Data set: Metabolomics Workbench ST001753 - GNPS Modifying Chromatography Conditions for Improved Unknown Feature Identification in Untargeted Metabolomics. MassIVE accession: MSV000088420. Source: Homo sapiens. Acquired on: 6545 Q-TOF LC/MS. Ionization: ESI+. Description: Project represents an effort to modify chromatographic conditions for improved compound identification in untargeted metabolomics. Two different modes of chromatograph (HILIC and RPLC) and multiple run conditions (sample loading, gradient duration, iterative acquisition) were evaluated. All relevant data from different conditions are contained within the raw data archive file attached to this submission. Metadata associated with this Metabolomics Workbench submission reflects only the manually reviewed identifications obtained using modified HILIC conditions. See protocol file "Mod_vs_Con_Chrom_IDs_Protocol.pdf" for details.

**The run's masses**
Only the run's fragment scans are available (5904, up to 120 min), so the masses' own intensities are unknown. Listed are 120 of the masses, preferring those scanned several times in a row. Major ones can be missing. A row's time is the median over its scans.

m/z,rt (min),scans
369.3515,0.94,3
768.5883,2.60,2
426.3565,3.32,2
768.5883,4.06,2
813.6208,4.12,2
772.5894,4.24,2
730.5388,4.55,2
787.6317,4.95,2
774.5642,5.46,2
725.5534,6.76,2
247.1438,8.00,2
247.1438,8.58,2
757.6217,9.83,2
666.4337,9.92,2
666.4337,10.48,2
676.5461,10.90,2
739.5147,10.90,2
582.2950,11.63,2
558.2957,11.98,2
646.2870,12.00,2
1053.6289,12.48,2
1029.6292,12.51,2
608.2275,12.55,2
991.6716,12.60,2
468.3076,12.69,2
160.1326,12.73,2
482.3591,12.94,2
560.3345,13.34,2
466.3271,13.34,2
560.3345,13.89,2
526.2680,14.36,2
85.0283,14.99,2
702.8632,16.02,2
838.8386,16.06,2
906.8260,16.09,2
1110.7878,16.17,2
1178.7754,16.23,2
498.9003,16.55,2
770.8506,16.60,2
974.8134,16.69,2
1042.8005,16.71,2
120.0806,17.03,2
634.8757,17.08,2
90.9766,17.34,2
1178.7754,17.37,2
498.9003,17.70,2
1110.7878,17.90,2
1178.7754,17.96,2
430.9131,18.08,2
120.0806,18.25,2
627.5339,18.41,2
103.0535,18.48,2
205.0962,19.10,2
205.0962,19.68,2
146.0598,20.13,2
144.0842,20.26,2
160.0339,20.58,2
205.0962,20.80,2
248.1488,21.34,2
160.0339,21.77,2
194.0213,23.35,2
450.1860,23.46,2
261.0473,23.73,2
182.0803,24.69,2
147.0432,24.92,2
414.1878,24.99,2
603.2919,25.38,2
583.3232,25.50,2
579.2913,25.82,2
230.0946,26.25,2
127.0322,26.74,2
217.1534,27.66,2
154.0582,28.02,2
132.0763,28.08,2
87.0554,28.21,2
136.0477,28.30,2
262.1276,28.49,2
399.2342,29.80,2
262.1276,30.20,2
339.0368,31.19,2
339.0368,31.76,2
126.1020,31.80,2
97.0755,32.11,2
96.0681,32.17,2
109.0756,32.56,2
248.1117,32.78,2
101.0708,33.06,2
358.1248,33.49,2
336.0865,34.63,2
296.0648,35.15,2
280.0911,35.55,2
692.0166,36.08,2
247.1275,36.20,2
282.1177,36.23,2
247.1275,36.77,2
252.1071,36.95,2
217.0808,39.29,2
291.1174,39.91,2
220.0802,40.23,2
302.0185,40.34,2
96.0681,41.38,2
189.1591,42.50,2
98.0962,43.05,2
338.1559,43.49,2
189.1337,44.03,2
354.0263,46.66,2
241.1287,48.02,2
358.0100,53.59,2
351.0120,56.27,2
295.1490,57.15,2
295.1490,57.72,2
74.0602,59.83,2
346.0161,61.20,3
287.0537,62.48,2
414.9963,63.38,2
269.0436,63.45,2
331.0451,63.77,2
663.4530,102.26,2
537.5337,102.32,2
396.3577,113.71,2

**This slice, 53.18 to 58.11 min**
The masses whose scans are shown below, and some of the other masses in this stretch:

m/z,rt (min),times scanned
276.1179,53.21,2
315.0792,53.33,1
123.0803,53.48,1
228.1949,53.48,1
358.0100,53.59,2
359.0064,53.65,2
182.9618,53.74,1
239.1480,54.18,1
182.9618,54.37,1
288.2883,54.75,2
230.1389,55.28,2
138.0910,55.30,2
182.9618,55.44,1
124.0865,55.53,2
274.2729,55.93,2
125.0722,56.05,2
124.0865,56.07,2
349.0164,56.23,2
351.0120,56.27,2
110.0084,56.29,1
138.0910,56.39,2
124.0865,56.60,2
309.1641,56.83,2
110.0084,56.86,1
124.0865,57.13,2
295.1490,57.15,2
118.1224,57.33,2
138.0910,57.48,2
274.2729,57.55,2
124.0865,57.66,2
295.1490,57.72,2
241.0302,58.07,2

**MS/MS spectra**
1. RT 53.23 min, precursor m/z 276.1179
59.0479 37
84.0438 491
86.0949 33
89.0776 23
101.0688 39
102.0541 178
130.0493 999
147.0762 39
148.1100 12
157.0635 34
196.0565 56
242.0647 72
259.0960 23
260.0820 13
Ion formula C10H18N3O6+; adduct and structure open. Class: Carboxylic acids and derivatives.
Peaks: 84.0438 C4H6NO+; 102.0541 C4H8NO2+; 130.0493 C5H8NO3+; 196.0565 C4H10N3O6+

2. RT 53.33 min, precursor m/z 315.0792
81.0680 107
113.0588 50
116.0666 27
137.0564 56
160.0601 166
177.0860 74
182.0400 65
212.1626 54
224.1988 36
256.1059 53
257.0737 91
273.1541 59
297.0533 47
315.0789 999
[M+Na]+ of C10H16N2O8; a weak lead is EDTA, O=C(O)CN(CCN(CC(=O)O)CC(=O)O)CC(=O)O or something close to it.
Peaks: 113.0588 C6H9O2+; 160.0601 C6H10NO4+; 177.0860 C6H13N2O4+; 257.0737 C8H14N2NaO6+; 315.0789 C10H16N2NaO8+ (precursor)
Possible structures for C10H16N2O8 [M+Na]+ (probability): EDTA, O=C(O)CN(CCN(CC(=O)O)CC(=O)O)CC(=O)O: 33%; COC(=O)N(CCN(CC(=O)O)C(=O)OC)CC(=O)O: 7%; none of these: 60%

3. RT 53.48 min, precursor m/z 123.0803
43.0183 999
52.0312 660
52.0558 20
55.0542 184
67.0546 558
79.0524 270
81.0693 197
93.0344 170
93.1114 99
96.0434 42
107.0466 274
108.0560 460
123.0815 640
Likely formula C8H10O ([M+H]+, ion C8H11O+).
Peaks: 43.0183 C2H3O+; 55.0542 C4H7+; 67.0546 C5H7+; 81.0693 C6H9+; 93.0344 C6H5O+; 123.0815 C8H11O+ (precursor)

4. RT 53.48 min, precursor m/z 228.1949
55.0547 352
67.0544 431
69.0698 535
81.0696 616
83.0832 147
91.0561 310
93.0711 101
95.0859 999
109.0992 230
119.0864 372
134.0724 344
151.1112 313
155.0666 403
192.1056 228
Ion formula C13H26NO2+; adduct and structure open.
Peaks: 55.0547 C4H7+; 67.0544 C5H7+; 69.0698 C5H9+; 81.0696 C6H9+; 93.0711 C7H9+; 95.0859 C7H11+; 119.0864 C9H11+; 151.1112 C10H15O+

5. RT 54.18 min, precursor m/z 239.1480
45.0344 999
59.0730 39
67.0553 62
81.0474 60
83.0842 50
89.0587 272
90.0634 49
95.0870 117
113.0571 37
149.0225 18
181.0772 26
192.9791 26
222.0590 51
Likely formula C10H22O6 ([M+H]+, ion C10H23O6+).
Peaks: 45.0344 C2H5O+; 67.0553 C5H7+; 83.0842 C6H11+; 89.0587 C4H9O2+
Possible structures for C10H22O6 [M+H]+ (probability): pentaethylene glycol, OCCOCCOCCOCCOCCO: 49%; none of these: 51%

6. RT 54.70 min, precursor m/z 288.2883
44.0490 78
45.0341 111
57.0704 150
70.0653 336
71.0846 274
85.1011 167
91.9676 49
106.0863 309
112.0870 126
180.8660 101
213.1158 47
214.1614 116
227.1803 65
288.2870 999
Ion formula C17H38NO2+; adduct and structure open. Class: Fatty Acyls.
Peaks: 44.0490 C2H6N+; 45.0341 C2H5O+; 57.0704 C4H9+; 70.0653 C4H8N+; 71.0846 C5H11+; 85.1011 C6H13+; 106.0863 C4H12NO2+; 288.2870 C17H38NO2+ (precursor)
Possible structures for C17H34O2 [M+NH4]+ (probability): Methyl hexadecanoate, CCCCCCCCCCCCCCCC(=O)OC: 23%; Isopropyl myristate, CCCCCCCCCCCCCC(=O)OC(C)C: 11%; FA 17:0, CCCCCCCCCCCCCCCCC(=O)O: 10%; none of these: 56%

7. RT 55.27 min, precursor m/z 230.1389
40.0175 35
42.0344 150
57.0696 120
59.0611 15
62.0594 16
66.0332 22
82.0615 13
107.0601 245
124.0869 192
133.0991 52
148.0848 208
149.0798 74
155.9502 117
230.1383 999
Ion formula C12H16N5+; adduct and structure open. Class: Diazines.
Peaks: 40.0175 C2H2N+; 42.0344 C2H4N+; 57.0696 C4H9+; 59.0611 C2H7N2+; 66.0332 C4H4N+; 107.0601 C6H7N2+; 124.0869 C6H10N3+; 230.1383 C12H16N5+ (precursor)

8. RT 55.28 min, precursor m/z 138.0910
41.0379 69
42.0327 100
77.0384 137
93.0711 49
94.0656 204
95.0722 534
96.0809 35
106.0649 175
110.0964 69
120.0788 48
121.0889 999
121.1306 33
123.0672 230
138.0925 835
Likely formula C8H11NO ([M+H]+, ion C8H12NO+).
Peaks: 41.0379 C3H5+; 42.0327 C2H4N+; 77.0384 C6H5+; 93.0711 C7H9+; 94.0656 C6H8N+; 106.0649 C7H8N+; 110.0964 C7H12N+; 138.0925 C8H12NO+ (precursor)
Possible structures (probability): 2,4,6-Trimethylpyridine 1-oxide, Cc1cc(C)[n+]([O-])c(C)c1 as [M+H]+: 25%; 1-hydroxy-2,4,5-trimethylpyridin-1-ium, Cc1cc(C)[n+](O)cc1C as [M]+: 13%; 1-hydroxy-2,3,6-trimethylpyridin-1-ium, Cc1ccc(C)[n+](O)c1C as [M]+: 9%; 1-hydroxy-2,3,4-trimethylpyridin-1-ium, Cc1cc[n+](O)c(C)c1C as [M]+: 7%; 2,3,5-trimethyl-1-oxidopyridin-1-ium, Cc1cc(C)c(C)[n+]([O-])c1 as [M+H]+: 4%; none of these: 42%

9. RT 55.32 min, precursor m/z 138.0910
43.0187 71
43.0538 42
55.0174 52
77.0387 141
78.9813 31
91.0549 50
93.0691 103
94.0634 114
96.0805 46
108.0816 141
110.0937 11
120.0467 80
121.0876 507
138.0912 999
Ion formula C8H12NO+; adduct and structure open.
Peaks: 43.0187 C2H3O+; 43.0538 C3H7+; 55.0174 C3H3O+; 77.0387 C6H5+; 91.0549 C7H7+; 93.0691 C7H9+; 96.0805 C6H10N+; 108.0816 C7H10N+; 138.0912 C8H12NO+ (precursor)
Possible structures (probability): 1-hydroxy-3,4,5-trimethylpyridin-1-ium, Cc1c[n+](O)cc(C)c1C as [M]+: 12%; 1-hydroxy-2,4,6-trimethylpyridin-1-ium, Cc1cc(C)[n+](O)c(C)c1 as [M]+: 12%; 1-hydroxy-2,3,5-trimethylpyridin-1-ium, Cc1cc(C)c(C)[n+](O)c1 as [M]+: 4%; 2,3,4-trimethyl-1-oxidopyridin-1-ium, Cc1cc[n+]([O-])c(C)c1C as [M+H]+: 3%; none of these: 69%

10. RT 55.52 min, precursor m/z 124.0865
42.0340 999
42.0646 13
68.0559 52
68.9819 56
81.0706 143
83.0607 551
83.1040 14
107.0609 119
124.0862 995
Ion formula C6H10N3+; adduct and structure open.
Peaks: 42.0340 C2H4N+; 83.0607 C4H7N2+; 107.0609 C6H7N2+; 124.0862 C6H10N3+ (precursor)

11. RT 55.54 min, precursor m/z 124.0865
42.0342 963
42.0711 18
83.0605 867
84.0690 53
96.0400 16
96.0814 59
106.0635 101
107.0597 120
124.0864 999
Ion formula C6H10N3+; adduct and structure open.
Peaks: 42.0342 C2H4N+; 83.0605 C4H7N2+; 107.0597 C6H7N2+; 124.0864 C6H10N3+ (precursor)

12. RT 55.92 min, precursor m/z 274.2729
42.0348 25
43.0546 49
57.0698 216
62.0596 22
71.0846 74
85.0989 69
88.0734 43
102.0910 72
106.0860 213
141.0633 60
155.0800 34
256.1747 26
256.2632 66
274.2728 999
Likely formula C16H35NO2 ([M+H]+, ion C16H36NO2+).
Peaks: 42.0348 C2H4N+; 43.0546 C3H7+; 57.0698 C4H9+; 62.0596 C2H8NO+; 71.0846 C5H11+; 102.0910 C5H12NO+; 106.0860 C4H12NO2+; 256.2632 C16H34NO+; 274.2728 C16H36NO2+ (precursor)
Possible structures (probability): Lauryldiethanolamine, CCCCCCCCCCCCN(CCO)CCO as [M+H]+: 13%; Palmitic acid, CCCCCCCCCCCCCCCC(=O)O as [M+NH4]+: 6%; none of these: 81%

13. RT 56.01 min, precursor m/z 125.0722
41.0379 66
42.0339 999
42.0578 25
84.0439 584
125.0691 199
Ion formula C6H9N2O+; adduct and structure open.
Peaks: 41.0379 C3H5+; 42.0339 C2H4N+; 84.0439 C4H6NO+

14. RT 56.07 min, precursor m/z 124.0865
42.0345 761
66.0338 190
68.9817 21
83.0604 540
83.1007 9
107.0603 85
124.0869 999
Ion formula C6H10N3+; adduct and structure open.
Peaks: 42.0345 C2H4N+; 66.0338 C4H4N+; 83.0604 C4H7N2+; 107.0603 C6H7N2+; 124.0869 C6H10N3+ (precursor)

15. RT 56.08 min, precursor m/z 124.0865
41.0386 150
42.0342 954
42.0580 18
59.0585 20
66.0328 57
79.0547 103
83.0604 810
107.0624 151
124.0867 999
Ion formula C6H10N3+; adduct and structure open.
Peaks: 41.0386 C3H5+; 42.0342 C2H4N+; 66.0328 C4H4N+; 83.0604 C4H7N2+; 124.0867 C6H10N3+ (precursor)

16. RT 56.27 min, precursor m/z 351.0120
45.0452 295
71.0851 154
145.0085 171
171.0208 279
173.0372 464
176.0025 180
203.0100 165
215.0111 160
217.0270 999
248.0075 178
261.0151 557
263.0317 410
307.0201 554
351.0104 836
Small ions: 71.0851 C5H11+. No formula scored well. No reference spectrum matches.

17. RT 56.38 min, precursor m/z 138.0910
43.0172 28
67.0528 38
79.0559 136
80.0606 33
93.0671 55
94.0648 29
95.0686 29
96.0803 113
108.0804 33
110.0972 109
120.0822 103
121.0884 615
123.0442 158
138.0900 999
Ion formula C8H12NO+; adduct and structure open.
Peaks: 43.0172 C2H3O+; 94.0648 C6H8N+; 96.0803 C6H10N+; 108.0804 C7H10N+; 110.0972 C7H12N+; 138.0900 C8H12NO+ (precursor)
Possible structures (probability): 2,4,5-trimethyl-1-oxidopyridin-1-ium, Cc1cc(C)[n+]([O-])cc1C as [M+H]+: 5%; 1-hydroxy-2,3,4-trimethylpyridin-1-ium, Cc1cc[n+](O)c(C)c1C as [M]+: 5%; 2,4,6-Trimethylpyridine 1-oxide, Cc1cc(C)[n+]([O-])c(C)c1 as [M+H]+: 4%; none of these: 86%

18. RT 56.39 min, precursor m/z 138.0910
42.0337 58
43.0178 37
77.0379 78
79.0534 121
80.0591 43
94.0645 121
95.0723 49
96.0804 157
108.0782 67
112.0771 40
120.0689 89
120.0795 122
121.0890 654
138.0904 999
Likely formula C8H11NO ([M+H]+, ion C8H12NO+).
Peaks: 42.0337 C2H4N+; 43.0178 C2H3O+; 77.0379 C6H5+; 79.0534 C6H7+; 94.0645 C6H8N+; 96.0804 C6H10N+; 120.0795 C8H10N+; 138.0904 C8H12NO+ (precursor)
Possible structures (probability): 2,4,6-Trimethylpyridine 1-oxide, Cc1cc(C)[n+]([O-])c(C)c1 as [M+H]+: 25%; 1-hydroxy-2,4,5-trimethylpyridin-1-ium, Cc1cc(C)[n+](O)cc1C as [M]+: 13%; 1-hydroxy-2,3,6-trimethylpyridin-1-ium, Cc1ccc(C)[n+](O)c1C as [M]+: 9%; 1-hydroxy-2,3,4-trimethylpyridin-1-ium, Cc1cc[n+](O)c(C)c1C as [M]+: 7%; 2,3,5-trimethyl-1-oxidopyridin-1-ium, Cc1cc(C)c(C)[n+]([O-])c1 as [M+H]+: 4%; none of these: 42%

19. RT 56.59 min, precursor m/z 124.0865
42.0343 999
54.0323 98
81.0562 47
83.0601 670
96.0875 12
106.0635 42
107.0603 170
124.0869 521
Ion formula C6H10N3+; adduct and structure open.
Peaks: 42.0343 C2H4N+; 83.0601 C4H7N2+; 107.0603 C6H7N2+; 124.0869 C6H10N3+ (precursor)

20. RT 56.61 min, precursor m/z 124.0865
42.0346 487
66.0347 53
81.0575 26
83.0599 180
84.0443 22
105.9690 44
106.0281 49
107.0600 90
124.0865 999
Ion formula C6H10N3+; adduct and structure open.
Peaks: 42.0346 C2H4N+; 66.0347 C4H4N+; 83.0599 C4H7N2+; 107.0600 C6H7N2+; 124.0865 C6H10N3+ (precursor)

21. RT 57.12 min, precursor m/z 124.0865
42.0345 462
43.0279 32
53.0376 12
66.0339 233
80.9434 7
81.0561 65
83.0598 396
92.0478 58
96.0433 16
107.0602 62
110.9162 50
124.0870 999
Ion formula C6H10N3+; adduct and structure open.
Peaks: 42.0345 C2H4N+; 66.0339 C4H4N+; 83.0598 C4H7N2+; 107.0602 C6H7N2+; 124.0870 C6H10N3+ (precursor)

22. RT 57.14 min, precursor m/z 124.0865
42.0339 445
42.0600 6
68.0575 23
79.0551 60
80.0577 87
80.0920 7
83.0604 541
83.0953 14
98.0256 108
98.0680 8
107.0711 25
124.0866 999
Ion formula C6H10N3+; adduct and structure open.
Peaks: 42.0339 C2H4N+; 83.0604 C4H7N2+; 124.0866 C6H10N3+ (precursor)

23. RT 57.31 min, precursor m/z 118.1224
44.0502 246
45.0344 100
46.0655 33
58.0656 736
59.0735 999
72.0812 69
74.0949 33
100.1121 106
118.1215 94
Ion formula C6H16NO+; adduct and structure open. Class: Organonitrogen compounds.
Peaks: 44.0502 C2H6N+; 45.0344 C2H5O+; 58.0656 C3H8N+; 72.0812 C4H10N+; 100.1121 C6H14N+; 118.1215 C6H16NO+ (precursor)

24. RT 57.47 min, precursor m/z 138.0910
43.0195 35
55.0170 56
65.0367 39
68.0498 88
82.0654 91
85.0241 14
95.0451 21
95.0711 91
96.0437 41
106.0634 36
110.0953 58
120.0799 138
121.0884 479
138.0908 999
Ion formula C8H12NO+; adduct and structure open.
Peaks: 55.0170 C3H3O+; 68.0498 C4H6N+; 82.0654 C5H8N+; 96.0437 C5H6NO+; 110.0953 C7H12N+; 120.0799 C8H10N+; 138.0908 C8H12NO+ (precursor)
Possible structures (probability): 2,4,6-Trimethylpyridine 1-oxide, Cc1cc(C)[n+]([O-])c(C)c1 as [M+H]+: 24%; 1-hydroxy-2,4,5-trimethylpyridin-1-ium, Cc1cc(C)[n+](O)cc1C as [M]+: 13%; 1-hydroxy-2,3,6-trimethylpyridin-1-ium, Cc1ccc(C)[n+](O)c1C as [M]+: 9%; 1-hydroxy-2,3,4-trimethylpyridin-1-ium, Cc1cc[n+](O)c(C)c1C as [M]+: 7%; 2,3,5-trimethyl-1-oxidopyridin-1-ium, Cc1cc(C)c(C)[n+]([O-])c1 as [M+H]+: 4%; none of these: 43%

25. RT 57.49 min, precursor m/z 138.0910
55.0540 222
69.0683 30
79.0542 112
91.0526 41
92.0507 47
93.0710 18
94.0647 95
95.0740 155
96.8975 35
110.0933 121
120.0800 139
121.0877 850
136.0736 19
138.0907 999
Ion formula C8H12NO+; adduct and structure open.
Peaks: 55.0540 C4H7+; 79.0542 C6H7+; 94.0647 C6H8N+; 120.0800 C8H10N+; 138.0907 C8H12NO+ (precursor)
Possible structures for C8H12NO [M]+ (probability): 1-hydroxy-3,4,5-trimethylpyridin-1-ium, Cc1c[n+](O)cc(C)c1C: 19%; 1-hydroxy-2,3,6-trimethylpyridin-1-ium, Cc1ccc(C)[n+](O)c1C: 17%; 1-hydroxy-2,3,4-trimethylpyridin-1-ium, Cc1cc[n+](O)c(C)c1C: 13%; 1-hydroxy-2,4,6-trimethylpyridin-1-ium, Cc1cc(C)[n+](O)c(C)c1: 11%; 1-hydroxy-2,4,5-trimethylpyridin-1-ium, Cc1cc(C)[n+](O)cc1C: 4%; none of these: 36%

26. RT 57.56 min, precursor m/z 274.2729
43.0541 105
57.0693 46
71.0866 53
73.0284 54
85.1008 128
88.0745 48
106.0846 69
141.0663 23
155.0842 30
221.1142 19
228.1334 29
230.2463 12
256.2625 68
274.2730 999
Ion formula C16H36NO2+; adduct and structure open. Class: Fatty Acyls.
Peaks: 43.0541 C3H7+; 57.0693 C4H9+; 71.0866 C5H11+; 73.0284 C3H5O2+; 85.1008 C6H13+; 230.2463 C14H32NO+; 256.2625 C16H34NO+; 274.2730 C16H36NO2+ (precursor)

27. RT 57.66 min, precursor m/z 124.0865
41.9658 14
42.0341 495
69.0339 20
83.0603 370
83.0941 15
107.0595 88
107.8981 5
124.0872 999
Ion formula C6H10N3+; adduct and structure open.
Peaks: 42.0341 C2H4N+; 83.0603 C4H7N2+; 107.0595 C6H7N2+; 124.0872 C6H10N3+ (precursor)

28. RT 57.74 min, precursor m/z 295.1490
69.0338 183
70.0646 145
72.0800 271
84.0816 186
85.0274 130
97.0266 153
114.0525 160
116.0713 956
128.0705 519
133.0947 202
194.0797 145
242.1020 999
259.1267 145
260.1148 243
Likely formula C11H22N2O7 ([M+H]+, ion C11H23N2O7+). Class: Carboxylic acids and derivatives.
Peaks: 69.0338 C4H5O+; 70.0646 C4H8N+; 72.0800 C4H10N+; 84.0816 C5H10N+; 85.0274 C4H5O2+; 116.0713 C5H10NO2+; 128.0705 C6H10NO2+; 194.0797 C10H12NO3+; 242.1020 C11H16NO5+; 259.1267 C11H19N2O5+; 260.1148 C11H18NO6+
Possible structures for C11H22N2O7 [M+H]+ (probability): NCCCC(NCC(=O)C(O)C(O)C(O)CO)C(=O)O: 18%; NC(CCCNCC(=O)C(O)C(O)C(O)CO)C(=O)O (in silico): 8%; none of these: 74%

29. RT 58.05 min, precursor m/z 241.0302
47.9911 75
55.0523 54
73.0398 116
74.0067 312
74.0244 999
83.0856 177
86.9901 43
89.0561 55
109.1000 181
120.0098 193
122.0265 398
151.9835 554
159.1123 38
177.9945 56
Level 3: C6H12N2O4S2 | [M+H]+ | Cystine or isomer | O=C(O)C(N)CSSCC(N)C(=O)O. Compound class: Organic acids and derivatives / Carboxylic acids and derivatives.
Peaks: 74.0067 C2H4NS+; 74.0244 C2H4NO2+; 122.0265 C3H8NO2S+; 151.9835 C3H6NO2S2+

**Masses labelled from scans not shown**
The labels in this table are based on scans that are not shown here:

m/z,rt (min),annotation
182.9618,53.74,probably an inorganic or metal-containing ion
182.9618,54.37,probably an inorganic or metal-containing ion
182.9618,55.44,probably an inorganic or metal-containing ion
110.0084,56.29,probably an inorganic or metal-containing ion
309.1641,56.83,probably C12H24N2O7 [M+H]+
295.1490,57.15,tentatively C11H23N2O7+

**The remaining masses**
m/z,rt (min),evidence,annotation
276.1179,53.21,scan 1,C10H18N3O6+
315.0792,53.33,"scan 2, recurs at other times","tentatively EDTA or an isomer, C10H16N2O8 [M+Na]+, usually a lab contaminant (perhaps background, or a peak's tail)"
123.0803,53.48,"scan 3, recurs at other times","probably C8H10O [M+H]+ (perhaps background, or a peak's tail)"
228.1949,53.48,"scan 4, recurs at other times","C13H26NO2+ (perhaps background, or a peak's tail)"
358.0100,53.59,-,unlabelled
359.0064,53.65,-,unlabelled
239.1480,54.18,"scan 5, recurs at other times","probably C10H22O6 [M+H]+ (perhaps background, or a peak's tail)"
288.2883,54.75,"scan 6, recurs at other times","C17H38NO2+ (perhaps background, or a peak's tail)"
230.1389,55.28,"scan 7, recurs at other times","C12H16N5+ (perhaps background, or a peak's tail)"
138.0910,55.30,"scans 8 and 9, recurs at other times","probably C8H11NO [M+H]+ (perhaps background, or a peak's tail)"
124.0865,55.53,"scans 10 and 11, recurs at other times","C6H10N3+ (perhaps background, or a peak's tail)"
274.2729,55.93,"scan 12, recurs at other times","probably C16H35NO2 [M+H]+ (perhaps background, or a peak's tail)"
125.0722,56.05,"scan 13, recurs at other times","C6H9N2O+ (perhaps background, or a peak's tail)"
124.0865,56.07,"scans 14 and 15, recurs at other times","C6H10N3+ (perhaps background, or a peak's tail)"
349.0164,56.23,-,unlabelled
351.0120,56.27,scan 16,unlabelled
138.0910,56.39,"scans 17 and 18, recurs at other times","probably C8H11NO [M+H]+ (perhaps background, or a peak's tail)"
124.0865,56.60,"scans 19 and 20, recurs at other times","C6H10N3+ (perhaps background, or a peak's tail)"
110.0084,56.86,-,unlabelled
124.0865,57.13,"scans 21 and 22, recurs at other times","C6H10N3+ (perhaps background, or a peak's tail)"
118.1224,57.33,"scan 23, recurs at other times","C6H16NO+ (perhaps background, or a peak's tail)"
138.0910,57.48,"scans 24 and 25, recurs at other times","C8H12NO+ (perhaps background, or a peak's tail)"
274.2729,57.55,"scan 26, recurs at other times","C16H36NO2+ (perhaps background, or a peak's tail)"
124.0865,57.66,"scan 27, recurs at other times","C6H10N3+ (perhaps background, or a peak's tail)"
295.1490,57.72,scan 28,probably C11H22N2O7 [M+H]+
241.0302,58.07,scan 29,"tentatively Cystine or an isomer, C6H12N2O4S2 [M+H]+"